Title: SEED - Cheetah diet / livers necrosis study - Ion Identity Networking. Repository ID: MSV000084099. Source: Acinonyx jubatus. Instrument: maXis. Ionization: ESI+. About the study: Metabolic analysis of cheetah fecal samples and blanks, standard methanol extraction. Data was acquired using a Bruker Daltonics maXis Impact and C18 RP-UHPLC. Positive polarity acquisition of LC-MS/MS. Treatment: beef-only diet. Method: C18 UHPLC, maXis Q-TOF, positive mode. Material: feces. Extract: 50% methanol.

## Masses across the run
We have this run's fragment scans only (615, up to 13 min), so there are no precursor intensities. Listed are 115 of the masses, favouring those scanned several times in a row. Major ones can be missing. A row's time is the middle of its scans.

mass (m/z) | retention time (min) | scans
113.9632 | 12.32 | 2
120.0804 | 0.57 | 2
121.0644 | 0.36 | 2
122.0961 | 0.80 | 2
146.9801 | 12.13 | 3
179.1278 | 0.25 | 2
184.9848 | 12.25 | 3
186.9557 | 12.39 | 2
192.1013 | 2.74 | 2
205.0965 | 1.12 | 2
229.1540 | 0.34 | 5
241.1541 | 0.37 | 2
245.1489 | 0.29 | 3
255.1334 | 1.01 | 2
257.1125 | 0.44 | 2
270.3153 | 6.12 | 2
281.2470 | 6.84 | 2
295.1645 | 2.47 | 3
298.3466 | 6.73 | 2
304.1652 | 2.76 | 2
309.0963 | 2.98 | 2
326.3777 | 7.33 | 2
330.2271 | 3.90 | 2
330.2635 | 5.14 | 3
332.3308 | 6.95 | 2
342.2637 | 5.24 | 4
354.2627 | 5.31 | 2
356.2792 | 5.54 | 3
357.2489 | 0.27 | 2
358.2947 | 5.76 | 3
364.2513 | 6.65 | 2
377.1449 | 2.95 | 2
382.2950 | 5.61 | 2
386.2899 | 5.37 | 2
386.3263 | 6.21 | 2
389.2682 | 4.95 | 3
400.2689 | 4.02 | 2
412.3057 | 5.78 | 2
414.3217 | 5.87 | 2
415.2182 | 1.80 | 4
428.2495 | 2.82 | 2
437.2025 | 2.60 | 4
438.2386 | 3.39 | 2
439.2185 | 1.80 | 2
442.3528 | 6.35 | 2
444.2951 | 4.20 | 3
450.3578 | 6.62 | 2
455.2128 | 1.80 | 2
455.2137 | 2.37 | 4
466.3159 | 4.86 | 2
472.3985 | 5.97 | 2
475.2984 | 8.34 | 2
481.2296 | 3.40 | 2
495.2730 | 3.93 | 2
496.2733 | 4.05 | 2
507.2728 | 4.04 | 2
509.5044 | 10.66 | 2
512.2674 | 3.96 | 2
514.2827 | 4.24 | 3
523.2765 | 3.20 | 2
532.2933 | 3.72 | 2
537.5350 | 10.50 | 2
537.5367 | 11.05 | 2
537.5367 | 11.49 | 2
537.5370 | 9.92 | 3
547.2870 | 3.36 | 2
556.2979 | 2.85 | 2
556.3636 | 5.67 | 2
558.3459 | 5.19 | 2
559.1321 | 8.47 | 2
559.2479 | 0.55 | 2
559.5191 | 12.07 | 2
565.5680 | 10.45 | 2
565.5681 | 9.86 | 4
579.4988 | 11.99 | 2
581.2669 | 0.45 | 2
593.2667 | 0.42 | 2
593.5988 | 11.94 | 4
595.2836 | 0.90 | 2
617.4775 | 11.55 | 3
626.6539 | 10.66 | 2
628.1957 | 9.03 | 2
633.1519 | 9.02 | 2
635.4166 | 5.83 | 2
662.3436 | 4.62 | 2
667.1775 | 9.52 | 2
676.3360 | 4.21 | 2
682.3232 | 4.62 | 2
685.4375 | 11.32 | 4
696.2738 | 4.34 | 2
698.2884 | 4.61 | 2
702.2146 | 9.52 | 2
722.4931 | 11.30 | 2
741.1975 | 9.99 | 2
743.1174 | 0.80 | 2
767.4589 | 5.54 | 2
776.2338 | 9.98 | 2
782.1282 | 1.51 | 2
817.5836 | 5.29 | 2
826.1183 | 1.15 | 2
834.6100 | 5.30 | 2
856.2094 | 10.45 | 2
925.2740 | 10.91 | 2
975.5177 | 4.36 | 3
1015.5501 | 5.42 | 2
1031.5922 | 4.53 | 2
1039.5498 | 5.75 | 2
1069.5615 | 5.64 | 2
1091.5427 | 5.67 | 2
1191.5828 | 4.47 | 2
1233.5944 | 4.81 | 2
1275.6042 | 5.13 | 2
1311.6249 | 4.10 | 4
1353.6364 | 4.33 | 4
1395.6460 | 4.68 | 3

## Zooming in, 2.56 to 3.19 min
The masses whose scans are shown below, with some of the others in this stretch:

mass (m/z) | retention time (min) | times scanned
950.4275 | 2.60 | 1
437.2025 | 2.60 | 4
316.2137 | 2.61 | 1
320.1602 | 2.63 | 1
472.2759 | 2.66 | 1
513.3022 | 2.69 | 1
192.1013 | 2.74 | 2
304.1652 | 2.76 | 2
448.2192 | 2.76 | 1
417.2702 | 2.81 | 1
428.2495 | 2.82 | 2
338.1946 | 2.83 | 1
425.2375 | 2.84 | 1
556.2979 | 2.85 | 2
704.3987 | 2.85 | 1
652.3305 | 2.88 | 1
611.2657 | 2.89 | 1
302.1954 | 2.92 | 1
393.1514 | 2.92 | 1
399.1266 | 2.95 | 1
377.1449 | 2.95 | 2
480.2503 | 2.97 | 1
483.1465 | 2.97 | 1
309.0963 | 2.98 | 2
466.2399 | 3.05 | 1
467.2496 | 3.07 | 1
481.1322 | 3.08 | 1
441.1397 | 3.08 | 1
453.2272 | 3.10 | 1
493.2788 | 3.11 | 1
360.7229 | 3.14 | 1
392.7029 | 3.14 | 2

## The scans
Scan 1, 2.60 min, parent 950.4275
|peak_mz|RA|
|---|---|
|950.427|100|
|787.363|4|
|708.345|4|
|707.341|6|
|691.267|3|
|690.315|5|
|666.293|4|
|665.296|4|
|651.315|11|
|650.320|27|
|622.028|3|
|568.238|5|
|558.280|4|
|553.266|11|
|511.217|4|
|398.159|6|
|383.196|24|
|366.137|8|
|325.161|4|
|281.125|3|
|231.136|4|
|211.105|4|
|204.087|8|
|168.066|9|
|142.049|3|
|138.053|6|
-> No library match. No confident formula. Small ions: 168.066 C8H10NO3+, 142.049 C6H8NO3+.

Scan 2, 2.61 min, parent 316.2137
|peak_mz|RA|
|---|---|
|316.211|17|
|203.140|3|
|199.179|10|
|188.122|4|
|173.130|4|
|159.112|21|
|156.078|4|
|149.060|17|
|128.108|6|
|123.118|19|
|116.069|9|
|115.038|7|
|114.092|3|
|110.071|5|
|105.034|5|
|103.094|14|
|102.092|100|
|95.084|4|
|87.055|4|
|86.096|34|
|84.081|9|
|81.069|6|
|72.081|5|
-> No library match. No confident formula. Small ions: 115.038 C5H7O3+, 110.071 C5H8N3+, 102.092 C5H12NO+, 86.096 C5H12N+, 84.081 C5H10N+, 81.069 C6H9+.

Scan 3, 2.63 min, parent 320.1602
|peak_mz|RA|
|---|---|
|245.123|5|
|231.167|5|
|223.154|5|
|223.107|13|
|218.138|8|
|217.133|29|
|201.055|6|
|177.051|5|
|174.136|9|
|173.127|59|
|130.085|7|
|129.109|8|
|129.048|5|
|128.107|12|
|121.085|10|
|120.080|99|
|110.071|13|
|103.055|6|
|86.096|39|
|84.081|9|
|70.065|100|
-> Likely Pro-Phe-Gly, O=C(O)CNC(=O)C(Cc1ccccc1)NC(=O)C1CCCN1 or a close isomer (C16H21N3O4, [M+H]+). Estimated probability 0.72. Class: Polypeptides.
Annotated peaks:
  223.107 = C11H15N2O3+ (C5H7NO lost)
  217.133 = C13H17N2O+
  128.107 = C7H14NO+
  120.080 = C8H10N+
  110.071 = C5H8N3+
  103.055 = C8H7+
  86.096 = C5H12N+
  84.081 = C5H10N+
  70.065 = C4H8N+

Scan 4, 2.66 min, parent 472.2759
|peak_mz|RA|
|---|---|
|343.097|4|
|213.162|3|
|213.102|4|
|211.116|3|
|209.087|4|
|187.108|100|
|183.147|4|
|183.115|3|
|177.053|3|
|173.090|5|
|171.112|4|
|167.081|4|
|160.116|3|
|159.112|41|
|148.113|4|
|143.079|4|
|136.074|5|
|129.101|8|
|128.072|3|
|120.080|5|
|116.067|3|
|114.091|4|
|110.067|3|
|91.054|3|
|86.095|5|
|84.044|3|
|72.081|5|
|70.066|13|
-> Best ion formula, uncertain: C21H38N5O7+. Estimated probability 0.53.
Annotated peaks:
  213.102 = C13H13N2O+
  209.087 = C5H13N4O5+
  187.108 = C8H15N2O3+
  171.112 = C8H15N2O2+
  159.112 = C7H15N2O2+
  136.074 = C8H10NO+
  129.101 = C6H13N2O+
  120.080 = C8H10N+
  72.081 = C4H10N+
  70.066 = C4H8N+

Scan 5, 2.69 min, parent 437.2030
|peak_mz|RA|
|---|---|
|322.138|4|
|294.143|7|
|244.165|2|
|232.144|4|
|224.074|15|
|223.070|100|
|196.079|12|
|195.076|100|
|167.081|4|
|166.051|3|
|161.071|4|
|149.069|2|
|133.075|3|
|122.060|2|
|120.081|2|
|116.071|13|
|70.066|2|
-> Best ion formula, uncertain: C20H29N4O7+. Estimated probability 0.58.
Annotated peaks:
  322.138 = C15H20N3O5+
  294.143 = C14H20N3O4+
  232.144 = C13H18N3O+
  223.070 = C10H11N2O4+
  195.076 = C9H11N2O3+
  161.071 = C9H9N2O+
  116.071 = C5H10NO2+

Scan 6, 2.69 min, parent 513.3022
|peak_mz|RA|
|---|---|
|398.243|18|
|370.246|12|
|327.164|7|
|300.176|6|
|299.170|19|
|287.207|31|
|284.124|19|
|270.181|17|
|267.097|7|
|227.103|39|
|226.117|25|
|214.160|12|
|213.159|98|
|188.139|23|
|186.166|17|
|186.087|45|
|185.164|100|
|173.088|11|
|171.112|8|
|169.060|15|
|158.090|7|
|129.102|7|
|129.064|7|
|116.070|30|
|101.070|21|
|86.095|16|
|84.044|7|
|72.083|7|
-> Ion C23H41N6O7+, likely [M+H]+ of C23H40N6O7; structure open. Estimated probability 0.85.
Annotated peaks:
  398.243 = C21H30N6O2+•
  327.164 = C14H23N4O5+
  300.176 = C10H26N3O7+
  299.170 = C13H23N4O4+
  287.207 = C13H27N4O3+
  284.124 = C12H18N3O5+
  270.181 = C13H24N3O3+
  267.097 = C12H15N2O5+
  226.117 = C10H16N3O3+
  213.159 = C11H21N2O2+
  188.139 = C8H18N3O2+
  186.087 = C7H12N3O3+
  185.164 = C10H21N2O+
  171.112 = C8H15N2O2+
  169.060 = C7H9N2O3+
  129.102 = C6H13N2O+
  116.070 = C5H10NO2+
  101.070 = C4H9N2O+
  84.044 = C4H6NO+

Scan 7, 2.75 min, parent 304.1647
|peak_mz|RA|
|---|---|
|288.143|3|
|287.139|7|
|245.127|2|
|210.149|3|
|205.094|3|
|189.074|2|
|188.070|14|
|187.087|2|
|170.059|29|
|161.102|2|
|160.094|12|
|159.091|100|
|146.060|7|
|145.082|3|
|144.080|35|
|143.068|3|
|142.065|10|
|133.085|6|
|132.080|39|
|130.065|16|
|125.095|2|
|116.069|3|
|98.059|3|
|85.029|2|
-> Likely tryptophylvaline, CC(C)C(NC(=O)C(N)Cc1c[nH]c2ccccc12)C(=O)O or a close isomer (C16H21N3O3, [M+H]+). Estimated probability 0.72. Class: Carboxylic acids and derivatives.
Annotated peaks:
  287.139 = C16H19N2O3+ (NH3 lost)
  188.070 = C11H10NO2+
  170.059 = C11H8NO+
  159.091 = C10H11N2+
  146.060 = C9H8NO+
  144.080 = C10H10N+
  142.065 = C10H8N+
  132.080 = C9H10N+
  130.065 = C9H8N+

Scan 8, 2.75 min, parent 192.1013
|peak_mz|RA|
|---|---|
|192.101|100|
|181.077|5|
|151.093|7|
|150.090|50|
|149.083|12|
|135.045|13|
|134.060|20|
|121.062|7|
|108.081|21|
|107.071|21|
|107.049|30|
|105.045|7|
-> The ion is C11H14NO2+. This scan alone may not settle the call.

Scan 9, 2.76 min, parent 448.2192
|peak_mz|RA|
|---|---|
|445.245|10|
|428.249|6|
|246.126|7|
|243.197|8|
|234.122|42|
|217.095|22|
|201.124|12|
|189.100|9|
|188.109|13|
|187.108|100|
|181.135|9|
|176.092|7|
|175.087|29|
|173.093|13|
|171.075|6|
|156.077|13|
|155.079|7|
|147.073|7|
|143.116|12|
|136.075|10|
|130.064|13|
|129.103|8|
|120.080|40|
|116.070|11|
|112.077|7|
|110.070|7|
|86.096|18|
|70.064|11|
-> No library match. No confident formula. Small ions: 130.064 C9H8N+, 120.080 C8H10N+, 116.070 C5H10NO2+, 110.070 C5H8N3+, 86.096 C5H12N+.

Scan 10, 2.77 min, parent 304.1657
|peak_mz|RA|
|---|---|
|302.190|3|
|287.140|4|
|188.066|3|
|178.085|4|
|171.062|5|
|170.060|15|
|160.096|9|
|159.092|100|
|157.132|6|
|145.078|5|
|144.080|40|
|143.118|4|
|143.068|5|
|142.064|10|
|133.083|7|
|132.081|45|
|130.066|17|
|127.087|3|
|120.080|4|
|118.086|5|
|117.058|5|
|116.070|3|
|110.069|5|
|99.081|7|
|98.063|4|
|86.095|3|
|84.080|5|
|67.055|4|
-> Tentatively tryptophylvaline, CC(C)C(NC(=O)C(N)Cc1c[nH]c2ccccc12)C(=O)O or a related isomer (C16H21N3O3, [M+H]+). Estimated probability 0.70. Class: Carboxylic acids and derivatives.
Annotated peaks:
  170.060 = C11H8NO+
  159.092 = C10H11N2+
  157.132 = C8H17N2O+
  144.080 = C10H10N+
  142.064 = C10H8N+
  132.081 = C9H10N+
  130.066 = C9H8N+
  120.080 = C8H10N+
  118.086 = C5H12NO2+
  99.081 = C6H11O+
  84.080 = C5H10N+

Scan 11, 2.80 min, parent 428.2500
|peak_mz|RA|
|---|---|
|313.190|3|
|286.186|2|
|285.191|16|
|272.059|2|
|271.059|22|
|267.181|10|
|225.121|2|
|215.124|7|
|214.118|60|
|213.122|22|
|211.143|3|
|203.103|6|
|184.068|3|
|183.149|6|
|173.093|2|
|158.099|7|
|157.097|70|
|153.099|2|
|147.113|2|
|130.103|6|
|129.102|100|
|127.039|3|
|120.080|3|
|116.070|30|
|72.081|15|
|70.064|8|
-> Tentatively CC(C)C(NC(=O)CN)C(=O)NCC(=O)NC(C(=O)N1CCCC1C(=O)O)C(C)C or a related isomer (C19H33N5O6, [M+H]+). Estimated probability 0.60. Class: Polypeptides.
Annotated peaks:
  285.191 = C13H25N4O3+
  267.181 = C13H23N4O2+
  214.118 = C9H16N3O3+
  213.122 = C10H17N2O3+
  203.103 = C8H15N2O4+
  183.149 = C10H19N2O+
  157.097 = C7H13N2O2+
  129.102 = C6H13N2O+
  116.070 = C5H10NO2+
  72.081 = C4H10N+
  70.064 = C4H8N+

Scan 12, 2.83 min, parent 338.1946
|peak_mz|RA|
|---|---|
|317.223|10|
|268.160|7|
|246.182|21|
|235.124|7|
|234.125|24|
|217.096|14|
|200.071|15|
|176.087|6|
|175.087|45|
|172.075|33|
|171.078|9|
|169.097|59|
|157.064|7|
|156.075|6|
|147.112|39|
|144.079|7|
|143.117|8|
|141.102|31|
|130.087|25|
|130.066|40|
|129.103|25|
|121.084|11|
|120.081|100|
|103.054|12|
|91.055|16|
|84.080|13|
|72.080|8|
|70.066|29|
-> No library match. No confident formula. Small ions: 147.112 C6H15N2O2+, 130.087 C6H12NO2+, 129.103 C6H13N2O+, 120.081 C8H10N+, 103.054 C8H7+, 91.055 C7H7+, 84.080 C5H10N+, 72.080 C4H10N+, 70.066 C4H8N+.

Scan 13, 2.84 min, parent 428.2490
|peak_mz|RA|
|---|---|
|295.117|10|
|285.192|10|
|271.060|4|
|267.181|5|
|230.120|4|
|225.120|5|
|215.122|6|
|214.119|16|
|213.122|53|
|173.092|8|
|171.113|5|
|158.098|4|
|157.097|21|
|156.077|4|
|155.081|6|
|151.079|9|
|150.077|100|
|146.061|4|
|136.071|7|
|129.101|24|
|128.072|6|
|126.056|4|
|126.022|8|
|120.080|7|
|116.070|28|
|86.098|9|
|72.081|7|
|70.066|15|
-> Tentatively CC(C)C(NC(=O)CN)C(=O)NCC(=O)NC(C(=O)N1CCCC1C(=O)O)C(C)C or a related isomer (C19H33N5O6, [M+H]+). Estimated probability 0.55.
Annotated peaks:
  295.117 = C15H19O6+
  285.192 = C13H25N4O3+
  214.119 = C9H16N3O3+
  173.092 = C7H13N2O3+
  171.113 = C8H15N2O2+
  157.097 = C7H13N2O2+
  155.081 = C7H11N2O2+
  150.077 = C6H8N5+
  136.071 = C3H10N3O3+
  120.080 = C8H10N+
  116.070 = C5H10NO2+
  72.081 = C4H10N+

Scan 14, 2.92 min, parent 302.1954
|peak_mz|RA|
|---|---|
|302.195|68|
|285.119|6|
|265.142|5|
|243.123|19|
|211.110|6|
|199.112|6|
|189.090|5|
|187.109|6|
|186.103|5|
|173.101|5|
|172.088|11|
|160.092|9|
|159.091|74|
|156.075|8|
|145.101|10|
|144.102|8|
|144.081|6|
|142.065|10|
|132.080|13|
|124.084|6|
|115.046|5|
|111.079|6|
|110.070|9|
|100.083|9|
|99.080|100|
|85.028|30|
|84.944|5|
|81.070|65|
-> Best ion formula, uncertain: C15H28NO5+. Estimated probability 0.87.
Annotated peaks:
  302.195 = C15H28NO5+ precursor
  243.123 = C12H19O5+ (C3H9N lost)
  199.112 = C14H15O+
  189.090 = C12H13O2+
  172.088 = C12H12O+•
  145.101 = C11H13+
  144.102 = C7H14NO2+
  144.081 = C10H10N+
  142.065 = C10H8N+
  132.080 = C9H10N+
  99.080 = C6H11O+
  85.028 = C4H5O2+
  81.070 = C6H9+

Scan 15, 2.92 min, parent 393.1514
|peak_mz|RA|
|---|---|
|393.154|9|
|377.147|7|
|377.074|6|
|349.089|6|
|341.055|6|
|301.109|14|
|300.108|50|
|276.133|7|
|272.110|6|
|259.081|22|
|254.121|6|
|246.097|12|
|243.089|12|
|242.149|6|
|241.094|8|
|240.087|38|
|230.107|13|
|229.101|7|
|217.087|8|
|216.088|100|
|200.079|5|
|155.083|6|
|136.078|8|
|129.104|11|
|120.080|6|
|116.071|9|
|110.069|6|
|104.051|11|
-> Ion C16H21N6O6+, likely [M+H]+ of C16H20N6O6; structure open. Estimated probability 0.76.
Annotated peaks:
  393.154 = C16H21N6O6+ precursor
  349.089 = C13H13N6O6+ (C3H8 lost)
  300.108 = C14H14N5O3+ (C2H7NO3 lost)
  276.133 = C14H18N3O3+
  259.081 = C12H11N4O3+
  216.088 = C10H10N5O+
  120.080 = C8H10N+
  116.071 = C5H10NO2+
Ranked candidates for C16H20N6O6 [M+H]+:
  COC(=O)NC(C(=O)OC)C(O)Cc1c(C)nc2n(C)c3nc[nH]c3c(=O)n12 0.54
  something else 0.46

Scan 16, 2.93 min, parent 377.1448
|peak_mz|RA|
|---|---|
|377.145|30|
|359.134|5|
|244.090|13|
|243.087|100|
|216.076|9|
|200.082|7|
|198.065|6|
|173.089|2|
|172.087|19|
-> [M+H]+ of Riboflavin (C17H20N4O6); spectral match. C(O)C(O)C(O)C(O)Cn1c2nc(=O)[nH]c(=O)c-2nc2cc(C)c(C)cc21 Stereochemistry is not determined. Compound class: Pteridines and derivatives.
Annotated peaks:
  377.145 = C17H21N4O6+ precursor
  359.134 = C17H19N4O5+ (H2O lost)
  200.082 = C11H10N3O+
  198.065 = C11H8N3O+
  172.087 = C10H10N3+

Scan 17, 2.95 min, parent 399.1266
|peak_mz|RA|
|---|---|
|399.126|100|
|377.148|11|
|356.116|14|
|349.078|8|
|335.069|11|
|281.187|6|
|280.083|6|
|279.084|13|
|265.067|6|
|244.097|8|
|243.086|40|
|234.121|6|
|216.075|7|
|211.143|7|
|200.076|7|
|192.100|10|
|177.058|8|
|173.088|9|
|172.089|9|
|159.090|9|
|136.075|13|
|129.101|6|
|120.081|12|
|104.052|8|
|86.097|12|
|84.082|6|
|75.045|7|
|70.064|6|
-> Appears at about the same time as scan 16, and together they fit one molecule, C17H20N4O6, as [M+H]+ there and [M+Na]+ here. Tentatively Riboflavin, Cc1cc2nc3c(=O)[nH]c(=O)nc-3n(CC(O)C(O)C(O)CO)c2cc1C (C17H20N4O6, [M+Na]+). Estimated probability 0.58. Class: Pteridines and derivatives.
Annotated peaks:
  399.126 = C17H20N4NaO6+ precursor
  280.083 = C16H12N2O3+•
  265.067 = C11H14NaO6+
  244.097 = C14H14NO3+
  192.100 = C9H12N4O+•
  173.088 = C5H14N2NaO3+
  172.089 = C12H12O+•
  136.075 = C8H10NO+
  120.081 = C8H10N+
  86.097 = C5H12N+
  75.045 = C3H7O2+
  70.064 = C4H8N+
Ranked candidates for C17H20N4O6 [M+Na]+:
  Riboflavin, Cc1cc2nc3c(=O)[nH]c(=O)nc-3n(CC(O)C(O)C(O)CO)c2cc1C 0.58
  Cc1ccc2c(nc3c(=O)[nH]c(=O)nc-3n2CC(O)C(O)C(O)CO)c1C 0.03
  something else 0.39

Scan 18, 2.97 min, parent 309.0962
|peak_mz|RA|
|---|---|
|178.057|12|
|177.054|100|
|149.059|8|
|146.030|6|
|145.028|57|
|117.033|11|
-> Ion C15H17O7+, likely [M+H]+ of C15H16O7; structure open. Estimated probability 0.89. Class: Cinnamic acids and derivatives.
Annotated peaks:
  177.054 = C10H9O3+
  149.059 = C9H9O2+
  145.028 = C9H5O2+
  117.033 = C8H5O+

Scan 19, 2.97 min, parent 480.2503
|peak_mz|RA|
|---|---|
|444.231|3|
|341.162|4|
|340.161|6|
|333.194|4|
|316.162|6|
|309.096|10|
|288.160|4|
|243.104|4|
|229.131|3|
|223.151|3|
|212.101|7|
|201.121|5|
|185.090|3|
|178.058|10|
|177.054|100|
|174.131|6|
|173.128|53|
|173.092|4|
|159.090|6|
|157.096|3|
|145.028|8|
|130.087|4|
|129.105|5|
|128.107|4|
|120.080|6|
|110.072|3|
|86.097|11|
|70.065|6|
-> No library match. No confident formula. Small ions: 120.080 C8H10N+, 86.097 C5H12N+, 70.065 C4H8N+.

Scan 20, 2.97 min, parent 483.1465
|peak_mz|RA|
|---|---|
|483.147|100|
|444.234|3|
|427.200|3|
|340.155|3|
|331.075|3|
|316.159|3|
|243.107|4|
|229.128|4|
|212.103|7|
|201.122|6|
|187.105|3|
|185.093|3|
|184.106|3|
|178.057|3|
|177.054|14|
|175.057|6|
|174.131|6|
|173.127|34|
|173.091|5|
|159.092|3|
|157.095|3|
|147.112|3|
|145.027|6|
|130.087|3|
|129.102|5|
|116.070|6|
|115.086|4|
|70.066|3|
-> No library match. No confident formula. Small ions: 173.091 C7H13N2O3+, 159.092 C10H11N2+, 147.112 C6H15N2O2+, 129.102 C6H13N2O+, 116.070 C5H10NO2+, 115.086 C5H11N2O+.

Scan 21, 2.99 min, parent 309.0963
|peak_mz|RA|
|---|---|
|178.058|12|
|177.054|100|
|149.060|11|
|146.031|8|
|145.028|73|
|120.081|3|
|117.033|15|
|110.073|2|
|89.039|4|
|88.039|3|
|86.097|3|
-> Ion C15H17O7+, likely [M+H]+ of C15H16O7; structure open. Estimated probability 0.89. Class: Cinnamic acids and derivatives.
Annotated peaks:
  177.054 = C10H9O3+
  149.060 = C9H9O2+
  145.028 = C9H5O2+
  117.033 = C8H5O+

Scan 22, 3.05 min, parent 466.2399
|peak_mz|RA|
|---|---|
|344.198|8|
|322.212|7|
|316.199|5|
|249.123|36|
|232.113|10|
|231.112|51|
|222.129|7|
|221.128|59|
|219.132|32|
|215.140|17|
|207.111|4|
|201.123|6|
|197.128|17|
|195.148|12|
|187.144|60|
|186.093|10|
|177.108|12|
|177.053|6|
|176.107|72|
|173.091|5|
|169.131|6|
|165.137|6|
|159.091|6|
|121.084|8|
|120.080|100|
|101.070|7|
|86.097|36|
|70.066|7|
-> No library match. No confident formula. Small ions: 159.091 C10H11N2+, 120.080 C8H10N+, 86.097 C5H12N+.

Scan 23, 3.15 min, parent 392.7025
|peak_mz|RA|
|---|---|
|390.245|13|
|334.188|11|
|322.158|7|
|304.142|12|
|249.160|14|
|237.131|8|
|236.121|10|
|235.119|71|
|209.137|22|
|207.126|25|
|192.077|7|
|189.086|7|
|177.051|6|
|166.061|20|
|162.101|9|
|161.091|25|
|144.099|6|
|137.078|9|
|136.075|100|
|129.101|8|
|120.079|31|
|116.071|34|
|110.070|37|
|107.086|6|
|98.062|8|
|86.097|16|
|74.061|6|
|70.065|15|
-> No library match. No confident formula. Small ions: 161.091 C6H13N2O3+, 107.086 C8H11+, 86.097 C5H12N+, 70.065 C4H8N+.

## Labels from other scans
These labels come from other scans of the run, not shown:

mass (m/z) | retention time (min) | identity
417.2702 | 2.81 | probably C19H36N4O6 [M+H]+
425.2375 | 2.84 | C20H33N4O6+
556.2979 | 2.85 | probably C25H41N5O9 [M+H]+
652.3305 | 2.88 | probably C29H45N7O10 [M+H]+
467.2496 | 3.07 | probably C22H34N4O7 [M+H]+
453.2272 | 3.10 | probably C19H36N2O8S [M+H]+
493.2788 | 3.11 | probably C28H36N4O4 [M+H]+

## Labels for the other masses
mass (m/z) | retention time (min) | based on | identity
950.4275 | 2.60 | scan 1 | not assigned
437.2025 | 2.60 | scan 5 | tentatively C20H29N4O7+
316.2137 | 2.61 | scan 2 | not assigned
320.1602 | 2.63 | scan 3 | likely Pro-Phe-Gly or an isomer, C16H21N3O4 [M+H]+
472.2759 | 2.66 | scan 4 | tentatively C21H38N5O7+
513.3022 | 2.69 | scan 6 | probably C23H40N6O7 [M+H]+
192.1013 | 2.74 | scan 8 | probably C11H14NO2+
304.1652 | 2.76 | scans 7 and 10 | likely tryptophylvaline or an isomer, C16H21N3O3 [M+H]+
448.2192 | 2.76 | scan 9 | not assigned
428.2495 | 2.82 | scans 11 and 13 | tentatively CC(C)C(NC(=O)CN)C(=O)NCC(=O)NC(C(=O)N1CCCC1C(=O)O)C(C)C or an isomer, C19H33N5O6 [M+H]+
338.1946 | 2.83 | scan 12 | not assigned
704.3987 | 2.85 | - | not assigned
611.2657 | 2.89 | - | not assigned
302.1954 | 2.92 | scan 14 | tentatively C15H28NO5+
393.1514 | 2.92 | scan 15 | probably C16H20N6O6 [M+H]+
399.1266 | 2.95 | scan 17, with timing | probably [M+Na]+ of the molecule that gives 377.1449 (putatively Riboflavin)
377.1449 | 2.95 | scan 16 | putatively Riboflavin, C17H20N4O6 [M+H]+
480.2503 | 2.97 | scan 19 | not assigned
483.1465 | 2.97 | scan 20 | not assigned
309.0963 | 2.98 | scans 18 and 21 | probably C15H16O7 [M+H]+
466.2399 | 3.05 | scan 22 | not assigned
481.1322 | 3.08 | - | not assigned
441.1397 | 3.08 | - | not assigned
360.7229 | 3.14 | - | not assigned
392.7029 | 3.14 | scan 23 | not assigned

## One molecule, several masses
- At 2.95 min, 2 masses probably come from one molecule, putatively Riboflavin (C17H20N4O6): 377.1449 [M+H]+ and 399.1266 [M+Na]+.